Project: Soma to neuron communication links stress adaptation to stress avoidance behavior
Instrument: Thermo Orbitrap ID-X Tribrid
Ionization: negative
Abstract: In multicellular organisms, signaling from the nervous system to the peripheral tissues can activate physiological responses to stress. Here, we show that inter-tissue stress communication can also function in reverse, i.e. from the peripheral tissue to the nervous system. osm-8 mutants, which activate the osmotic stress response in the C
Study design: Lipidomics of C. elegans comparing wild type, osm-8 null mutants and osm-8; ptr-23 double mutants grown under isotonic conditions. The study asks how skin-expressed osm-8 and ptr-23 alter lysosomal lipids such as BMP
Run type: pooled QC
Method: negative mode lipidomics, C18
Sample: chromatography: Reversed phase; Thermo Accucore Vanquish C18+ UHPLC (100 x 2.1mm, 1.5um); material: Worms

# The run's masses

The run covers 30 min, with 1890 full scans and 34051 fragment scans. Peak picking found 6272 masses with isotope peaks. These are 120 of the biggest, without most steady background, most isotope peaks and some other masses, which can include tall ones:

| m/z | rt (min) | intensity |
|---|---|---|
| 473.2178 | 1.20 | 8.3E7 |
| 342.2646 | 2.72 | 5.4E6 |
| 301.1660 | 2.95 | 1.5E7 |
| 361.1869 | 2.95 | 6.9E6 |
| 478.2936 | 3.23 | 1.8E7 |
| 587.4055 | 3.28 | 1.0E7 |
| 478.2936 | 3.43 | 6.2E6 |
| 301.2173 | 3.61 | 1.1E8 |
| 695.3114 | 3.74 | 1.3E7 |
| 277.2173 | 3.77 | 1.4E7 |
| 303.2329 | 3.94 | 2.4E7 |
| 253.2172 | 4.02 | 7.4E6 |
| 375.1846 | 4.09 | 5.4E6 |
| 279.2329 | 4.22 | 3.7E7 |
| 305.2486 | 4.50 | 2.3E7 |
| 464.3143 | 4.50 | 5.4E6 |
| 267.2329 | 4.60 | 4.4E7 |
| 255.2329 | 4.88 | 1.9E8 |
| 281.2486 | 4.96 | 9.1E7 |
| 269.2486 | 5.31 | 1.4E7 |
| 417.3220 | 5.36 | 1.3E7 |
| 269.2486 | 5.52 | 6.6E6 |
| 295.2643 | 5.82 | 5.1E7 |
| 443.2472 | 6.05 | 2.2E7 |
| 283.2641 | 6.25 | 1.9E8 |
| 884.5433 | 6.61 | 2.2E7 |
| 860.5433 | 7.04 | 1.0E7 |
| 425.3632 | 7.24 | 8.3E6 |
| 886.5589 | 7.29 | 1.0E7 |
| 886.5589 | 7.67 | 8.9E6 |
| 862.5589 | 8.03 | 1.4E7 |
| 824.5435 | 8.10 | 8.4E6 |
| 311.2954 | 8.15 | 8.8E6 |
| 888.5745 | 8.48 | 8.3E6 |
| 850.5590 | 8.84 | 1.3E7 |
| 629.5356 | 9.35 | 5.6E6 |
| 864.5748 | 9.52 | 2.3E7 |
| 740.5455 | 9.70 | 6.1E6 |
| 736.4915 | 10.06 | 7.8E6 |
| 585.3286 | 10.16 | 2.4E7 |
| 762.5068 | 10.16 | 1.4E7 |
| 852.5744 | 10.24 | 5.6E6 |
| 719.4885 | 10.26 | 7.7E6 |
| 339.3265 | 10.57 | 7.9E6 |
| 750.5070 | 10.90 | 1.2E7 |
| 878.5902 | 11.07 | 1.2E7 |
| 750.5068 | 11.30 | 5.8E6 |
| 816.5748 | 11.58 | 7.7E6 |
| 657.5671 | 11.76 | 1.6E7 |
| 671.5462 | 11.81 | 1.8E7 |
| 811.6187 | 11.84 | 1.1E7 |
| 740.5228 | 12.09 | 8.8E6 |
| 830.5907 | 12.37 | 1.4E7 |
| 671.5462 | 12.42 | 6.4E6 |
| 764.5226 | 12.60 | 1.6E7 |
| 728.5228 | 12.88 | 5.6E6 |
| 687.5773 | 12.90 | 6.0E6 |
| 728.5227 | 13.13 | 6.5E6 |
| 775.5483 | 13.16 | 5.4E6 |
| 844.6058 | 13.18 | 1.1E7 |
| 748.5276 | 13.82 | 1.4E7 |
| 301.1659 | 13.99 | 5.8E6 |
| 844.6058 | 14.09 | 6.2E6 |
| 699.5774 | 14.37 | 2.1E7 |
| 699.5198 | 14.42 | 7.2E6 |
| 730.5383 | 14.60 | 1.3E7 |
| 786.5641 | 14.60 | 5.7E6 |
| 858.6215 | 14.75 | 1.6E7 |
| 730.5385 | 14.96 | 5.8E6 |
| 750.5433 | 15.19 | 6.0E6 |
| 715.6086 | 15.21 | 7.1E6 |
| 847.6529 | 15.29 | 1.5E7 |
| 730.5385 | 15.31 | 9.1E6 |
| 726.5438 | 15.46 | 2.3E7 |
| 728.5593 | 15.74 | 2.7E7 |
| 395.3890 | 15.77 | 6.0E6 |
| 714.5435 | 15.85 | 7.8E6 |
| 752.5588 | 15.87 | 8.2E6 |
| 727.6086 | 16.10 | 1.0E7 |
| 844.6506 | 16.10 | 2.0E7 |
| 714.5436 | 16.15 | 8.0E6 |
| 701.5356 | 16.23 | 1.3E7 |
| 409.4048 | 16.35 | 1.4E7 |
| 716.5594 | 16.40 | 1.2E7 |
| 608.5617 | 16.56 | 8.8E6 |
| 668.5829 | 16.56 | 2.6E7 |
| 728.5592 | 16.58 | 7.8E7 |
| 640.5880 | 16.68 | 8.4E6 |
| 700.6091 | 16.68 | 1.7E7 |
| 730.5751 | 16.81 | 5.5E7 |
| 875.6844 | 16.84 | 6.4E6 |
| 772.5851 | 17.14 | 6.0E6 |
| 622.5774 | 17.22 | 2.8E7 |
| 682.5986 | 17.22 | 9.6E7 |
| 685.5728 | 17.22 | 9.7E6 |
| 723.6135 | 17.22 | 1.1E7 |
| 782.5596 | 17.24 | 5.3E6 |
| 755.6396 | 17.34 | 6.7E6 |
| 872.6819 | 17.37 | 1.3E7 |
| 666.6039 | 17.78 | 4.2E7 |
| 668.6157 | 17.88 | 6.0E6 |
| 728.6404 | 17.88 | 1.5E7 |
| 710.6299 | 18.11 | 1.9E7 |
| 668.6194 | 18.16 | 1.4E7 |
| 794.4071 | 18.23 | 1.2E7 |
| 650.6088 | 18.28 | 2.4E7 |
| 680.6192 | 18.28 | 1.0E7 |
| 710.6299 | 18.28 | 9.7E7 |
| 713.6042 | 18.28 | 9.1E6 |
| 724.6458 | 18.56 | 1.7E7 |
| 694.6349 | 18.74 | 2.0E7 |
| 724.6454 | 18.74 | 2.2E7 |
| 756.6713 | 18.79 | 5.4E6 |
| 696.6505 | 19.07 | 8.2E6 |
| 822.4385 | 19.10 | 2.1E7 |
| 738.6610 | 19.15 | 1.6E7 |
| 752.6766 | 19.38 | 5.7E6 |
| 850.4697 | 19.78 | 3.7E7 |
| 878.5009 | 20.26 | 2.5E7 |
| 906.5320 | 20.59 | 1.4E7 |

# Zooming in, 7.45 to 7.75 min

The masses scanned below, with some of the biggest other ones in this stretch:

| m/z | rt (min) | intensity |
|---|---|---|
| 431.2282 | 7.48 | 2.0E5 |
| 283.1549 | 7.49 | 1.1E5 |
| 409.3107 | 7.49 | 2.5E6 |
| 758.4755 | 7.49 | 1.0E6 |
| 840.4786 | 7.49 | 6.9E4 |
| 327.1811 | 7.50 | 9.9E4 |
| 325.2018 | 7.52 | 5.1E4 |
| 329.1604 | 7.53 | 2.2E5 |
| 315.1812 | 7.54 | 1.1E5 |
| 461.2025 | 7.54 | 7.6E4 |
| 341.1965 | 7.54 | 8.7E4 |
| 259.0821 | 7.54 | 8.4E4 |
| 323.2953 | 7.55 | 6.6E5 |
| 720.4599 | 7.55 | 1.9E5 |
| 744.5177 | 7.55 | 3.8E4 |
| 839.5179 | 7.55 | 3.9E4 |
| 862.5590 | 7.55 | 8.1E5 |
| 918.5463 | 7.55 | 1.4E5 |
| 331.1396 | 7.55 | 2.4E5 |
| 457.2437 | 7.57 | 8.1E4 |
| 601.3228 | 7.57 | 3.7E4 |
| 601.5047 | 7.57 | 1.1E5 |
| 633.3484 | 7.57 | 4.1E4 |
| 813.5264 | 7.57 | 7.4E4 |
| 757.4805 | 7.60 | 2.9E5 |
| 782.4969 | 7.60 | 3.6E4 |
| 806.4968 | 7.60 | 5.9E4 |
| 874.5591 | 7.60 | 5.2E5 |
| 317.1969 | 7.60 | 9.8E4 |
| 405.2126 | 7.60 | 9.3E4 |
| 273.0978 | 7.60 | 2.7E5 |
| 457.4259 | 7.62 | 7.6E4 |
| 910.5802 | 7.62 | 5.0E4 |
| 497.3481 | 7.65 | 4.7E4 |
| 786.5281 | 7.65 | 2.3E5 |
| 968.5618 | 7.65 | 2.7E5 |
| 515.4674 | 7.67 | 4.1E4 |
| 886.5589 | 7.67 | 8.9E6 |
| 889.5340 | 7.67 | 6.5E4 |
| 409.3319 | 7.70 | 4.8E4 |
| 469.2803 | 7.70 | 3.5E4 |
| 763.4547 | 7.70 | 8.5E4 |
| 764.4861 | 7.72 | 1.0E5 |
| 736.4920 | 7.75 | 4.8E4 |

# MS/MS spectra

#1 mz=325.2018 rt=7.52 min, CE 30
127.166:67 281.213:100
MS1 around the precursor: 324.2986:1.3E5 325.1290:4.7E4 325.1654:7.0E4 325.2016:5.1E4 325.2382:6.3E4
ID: Ion formula C18H29O5-; adduct and structure open. Another ion of the same compound would help confirm this. (p = 0.93).
Peak formulas, by exact mass:
  281.213 C17H29O3- (CO2 lost)

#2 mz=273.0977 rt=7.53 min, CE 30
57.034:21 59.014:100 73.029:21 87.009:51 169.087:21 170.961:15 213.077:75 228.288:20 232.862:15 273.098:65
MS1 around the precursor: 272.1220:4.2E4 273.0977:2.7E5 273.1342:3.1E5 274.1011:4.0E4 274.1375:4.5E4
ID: Ion formula C12H17O7-; adduct and structure open. (p = 0.99).
Peak formulas, by exact mass:
  273.098 C12H17O7- precursor
  213.077 C10H13O5- (C2H4O2 lost)
  169.087 C9H13O3-
  87.009 C3H3O3-
  73.029 C3H5O2-
  59.014 C2H3O2-
  57.034 C3H5O-

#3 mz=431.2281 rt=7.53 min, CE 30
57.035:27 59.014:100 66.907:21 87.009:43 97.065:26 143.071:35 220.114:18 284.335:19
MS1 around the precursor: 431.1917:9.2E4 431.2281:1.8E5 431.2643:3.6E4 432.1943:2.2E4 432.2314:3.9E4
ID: Best ion formula, uncertain: C21H35O9-. (p = 0.85).
Peak formulas, by exact mass:
  143.071 C7H11O3-
  97.065 C6H9O-
  87.009 C3H3O3-
  59.014 C2H3O2-
  57.035 C3H5O-

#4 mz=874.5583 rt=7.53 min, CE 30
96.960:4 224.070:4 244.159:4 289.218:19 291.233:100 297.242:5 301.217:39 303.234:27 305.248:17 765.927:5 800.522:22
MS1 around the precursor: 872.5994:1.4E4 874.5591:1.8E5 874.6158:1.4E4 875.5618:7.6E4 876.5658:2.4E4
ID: [M+CH3COO]- of PC 39:8, C47H78NO8P (rule-based lipid annotation).
Peak formulas, by exact mass:
  800.522 C46H75NO8P- (C3H6O2 lost)
  305.248 C20H33O2-
  303.234 C20H31O2-
  301.217 C20H29O2-
  291.233 C19H31O2-
  289.218 C19H29O2-
  224.070 C7H15NO5P-

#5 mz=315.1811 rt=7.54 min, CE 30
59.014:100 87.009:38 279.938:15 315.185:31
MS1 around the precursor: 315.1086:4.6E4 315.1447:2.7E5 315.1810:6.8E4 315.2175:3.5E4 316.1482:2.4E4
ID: Ion formula C16H27O6-; adduct and structure open. (p = 0.90).
Peak formulas, by exact mass:
  315.185 C16H27O6- precursor
  87.009 C3H3O3-
  59.014 C2H3O2-

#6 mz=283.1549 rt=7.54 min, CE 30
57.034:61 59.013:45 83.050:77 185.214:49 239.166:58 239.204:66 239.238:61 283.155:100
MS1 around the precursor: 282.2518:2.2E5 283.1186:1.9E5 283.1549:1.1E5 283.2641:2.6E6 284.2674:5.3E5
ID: Ion formula C15H23O5-; adduct and structure open. (p = 1.00).
Peak formulas, by exact mass:
  283.155 C15H23O5- precursor
  239.166 C14H23O3- (CO2 lost)
  83.050 C5H7O-
  59.013 C2H3O2-
  57.034 C3H5O-

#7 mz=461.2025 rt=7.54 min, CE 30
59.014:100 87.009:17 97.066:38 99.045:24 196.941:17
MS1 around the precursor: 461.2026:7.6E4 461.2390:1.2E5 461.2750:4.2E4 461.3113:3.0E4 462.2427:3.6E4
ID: Ion formula C21H33O11-; adduct and structure open. (p = 0.99).
Peak formulas, by exact mass:
  99.045 C5H7O2-
  97.066 C6H9O-
  87.009 C3H3O3-
  59.014 C2H3O2-

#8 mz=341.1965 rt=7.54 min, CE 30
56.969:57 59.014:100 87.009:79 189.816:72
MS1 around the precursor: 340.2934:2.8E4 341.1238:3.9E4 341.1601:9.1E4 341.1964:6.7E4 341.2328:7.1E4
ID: Ion formula C18H29O6-; adduct and structure open. (p = 0.96).
Peak formulas, by exact mass:
  87.009 C3H3O3-
  59.014 C2H3O2-

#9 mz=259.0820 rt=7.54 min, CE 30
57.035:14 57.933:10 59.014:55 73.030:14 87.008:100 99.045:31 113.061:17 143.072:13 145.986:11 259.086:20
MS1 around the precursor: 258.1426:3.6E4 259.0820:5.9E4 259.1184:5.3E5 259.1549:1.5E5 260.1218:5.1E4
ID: Ion formula C11H15O7-; adduct and structure open. (p = 0.99).
Peak formulas, by exact mass:
  145.986 C4H2O6-•
  143.072 C7H11O3-
  113.061 C6H9O2-
  99.045 C5H7O2-
  87.008 C3H3O3-
  73.030 C3H5O2-
  59.014 C2H3O2-
  57.035 C3H5O-

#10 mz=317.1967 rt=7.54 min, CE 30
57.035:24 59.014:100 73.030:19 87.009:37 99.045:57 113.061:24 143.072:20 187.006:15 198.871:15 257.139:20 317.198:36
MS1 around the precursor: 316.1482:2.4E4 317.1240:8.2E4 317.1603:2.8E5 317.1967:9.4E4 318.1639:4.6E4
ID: Ion formula C16H29O6-; adduct and structure open. (p = 0.98).
Peak formulas, by exact mass:
  317.198 C16H29O6- precursor
  257.139 C13H21O5- (C3H8O lost)
  143.072 C7H11O3-
  113.061 C6H9O2-
  99.045 C5H7O2-
  87.009 C3H3O3-
  73.030 C3H5O2-
  59.014 C2H3O2-
  57.035 C3H5O-

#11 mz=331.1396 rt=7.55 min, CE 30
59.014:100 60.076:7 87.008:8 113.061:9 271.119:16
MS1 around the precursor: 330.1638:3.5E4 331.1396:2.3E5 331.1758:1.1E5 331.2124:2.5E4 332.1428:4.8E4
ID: Ion formula C15H23O8-; adduct and structure open. (p = 0.99).
Peak formulas, by exact mass:
  271.119 C13H19O6- (C2H4O2 lost)
  113.061 C6H9O2-
  87.008 C3H3O3-
  59.014 C2H3O2-

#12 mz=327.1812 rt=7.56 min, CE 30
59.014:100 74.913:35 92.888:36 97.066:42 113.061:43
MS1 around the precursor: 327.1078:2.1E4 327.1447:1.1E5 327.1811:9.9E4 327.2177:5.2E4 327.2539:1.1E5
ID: Ion formula C17H27O6-; adduct and structure open. (p = 0.91).
Peak formulas, by exact mass:
  113.061 C6H9O2-
  97.066 C6H9O-
  59.014 C2H3O2-

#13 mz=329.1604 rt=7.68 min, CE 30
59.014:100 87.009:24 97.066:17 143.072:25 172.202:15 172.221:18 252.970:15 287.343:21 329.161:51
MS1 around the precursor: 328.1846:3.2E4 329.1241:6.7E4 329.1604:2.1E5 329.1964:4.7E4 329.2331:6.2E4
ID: Best ion formula, uncertain: C16H25O7-. This scan alone may not settle the call. (p = 0.83).
Peak formulas, by exact mass:
  329.161 C16H25O7- precursor
  143.072 C7H11O3-
  97.066 C6H9O-
  87.009 C3H3O3-
  59.014 C2H3O2-

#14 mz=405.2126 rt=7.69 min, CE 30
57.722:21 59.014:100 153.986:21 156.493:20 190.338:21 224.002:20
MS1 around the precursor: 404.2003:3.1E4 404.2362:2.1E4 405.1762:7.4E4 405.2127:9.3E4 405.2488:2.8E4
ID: Best ion formula, uncertain: C19H33O9-. Much of the strong signal is not assigned to this ion. The spectrum may be mixed.

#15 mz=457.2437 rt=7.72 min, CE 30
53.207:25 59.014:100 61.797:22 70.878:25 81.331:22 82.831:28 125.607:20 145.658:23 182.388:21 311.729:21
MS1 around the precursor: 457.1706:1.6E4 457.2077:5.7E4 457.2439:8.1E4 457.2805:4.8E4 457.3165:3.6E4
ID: Best ion formula, uncertain: C23H37O9-. This scan alone may not settle the call. Much of the strong signal is not assigned to this ion. The spectrum may be mixed.

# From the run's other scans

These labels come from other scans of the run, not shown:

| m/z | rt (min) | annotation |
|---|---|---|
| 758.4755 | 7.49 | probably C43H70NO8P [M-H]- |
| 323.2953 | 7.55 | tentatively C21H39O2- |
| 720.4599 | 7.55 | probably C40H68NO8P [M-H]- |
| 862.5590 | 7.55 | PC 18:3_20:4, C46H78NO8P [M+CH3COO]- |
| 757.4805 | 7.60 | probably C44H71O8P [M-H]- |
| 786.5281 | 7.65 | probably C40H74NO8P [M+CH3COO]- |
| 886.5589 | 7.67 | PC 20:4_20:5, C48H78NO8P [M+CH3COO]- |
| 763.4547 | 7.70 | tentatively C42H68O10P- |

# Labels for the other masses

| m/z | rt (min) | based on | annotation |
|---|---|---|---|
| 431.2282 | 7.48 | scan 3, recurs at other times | tentatively C21H35O9- (perhaps background, or a peak's tail) |
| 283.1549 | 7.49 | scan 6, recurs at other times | C15H23O5- (perhaps background, or a peak's tail) |
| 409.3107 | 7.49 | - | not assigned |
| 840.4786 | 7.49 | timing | probably [M-H+CH3COONa]- of the molecule that gives 758.4755 (C43H70NO8P) |
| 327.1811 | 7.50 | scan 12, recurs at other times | C17H27O6- (perhaps background, or a peak's tail) |
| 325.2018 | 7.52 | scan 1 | probably C18H29O5- |
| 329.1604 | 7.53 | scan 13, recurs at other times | tentatively C16H25O7- (perhaps background, or a peak's tail) |
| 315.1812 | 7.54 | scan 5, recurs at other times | C16H27O6- (perhaps background, or a peak's tail) |
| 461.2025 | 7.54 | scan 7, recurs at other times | C21H33O11- (perhaps background, or a peak's tail) |
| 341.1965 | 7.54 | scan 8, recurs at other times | C18H29O6- (perhaps background, or a peak's tail) |
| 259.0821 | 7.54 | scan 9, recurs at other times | C11H15O7- (perhaps background, or a peak's tail) |
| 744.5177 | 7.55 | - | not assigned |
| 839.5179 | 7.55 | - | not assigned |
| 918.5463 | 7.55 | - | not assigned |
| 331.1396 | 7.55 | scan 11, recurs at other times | C15H23O8- (perhaps background, or a peak's tail) |
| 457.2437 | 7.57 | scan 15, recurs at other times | tentatively C23H37O9- (the spectrum may be mixed) (perhaps background, or a peak's tail) |
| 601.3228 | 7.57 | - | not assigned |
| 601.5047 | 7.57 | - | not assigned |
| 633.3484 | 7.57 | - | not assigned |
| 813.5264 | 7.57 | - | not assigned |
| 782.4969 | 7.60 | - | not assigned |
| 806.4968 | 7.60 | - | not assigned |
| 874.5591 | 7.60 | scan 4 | PC 39:8, C47H78NO8P [M+CH3COO]- |
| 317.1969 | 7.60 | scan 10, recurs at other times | C16H29O6- (perhaps background, or a peak's tail) |
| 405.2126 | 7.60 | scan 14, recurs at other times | tentatively C19H33O9- (the spectrum may be mixed) (perhaps background, or a peak's tail) |
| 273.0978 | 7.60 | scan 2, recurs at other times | C12H17O7- (perhaps background, or a peak's tail) |
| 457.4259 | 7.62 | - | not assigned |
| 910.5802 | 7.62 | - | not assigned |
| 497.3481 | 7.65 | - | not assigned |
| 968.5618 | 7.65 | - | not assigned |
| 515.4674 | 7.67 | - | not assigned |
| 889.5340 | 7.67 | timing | probably [M+NO3]- of the molecule that gives 886.5589 (PC 20:4_20:5) |
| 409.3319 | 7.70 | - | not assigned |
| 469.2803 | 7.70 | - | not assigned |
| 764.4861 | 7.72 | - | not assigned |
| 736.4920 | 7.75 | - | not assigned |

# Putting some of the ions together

- At 7.49 min, 2 masses probably come from one molecule, C43H70NO8P: 758.4755 [M-H]- and 840.4786 [M-H+CH3COONa]-.
- At 7.67 min, 2 masses probably come from one molecule, PC 20:4_20:5 (C48H78NO8P): 886.5589 [M+CH3COO]- and 889.5340 [M+NO3]-.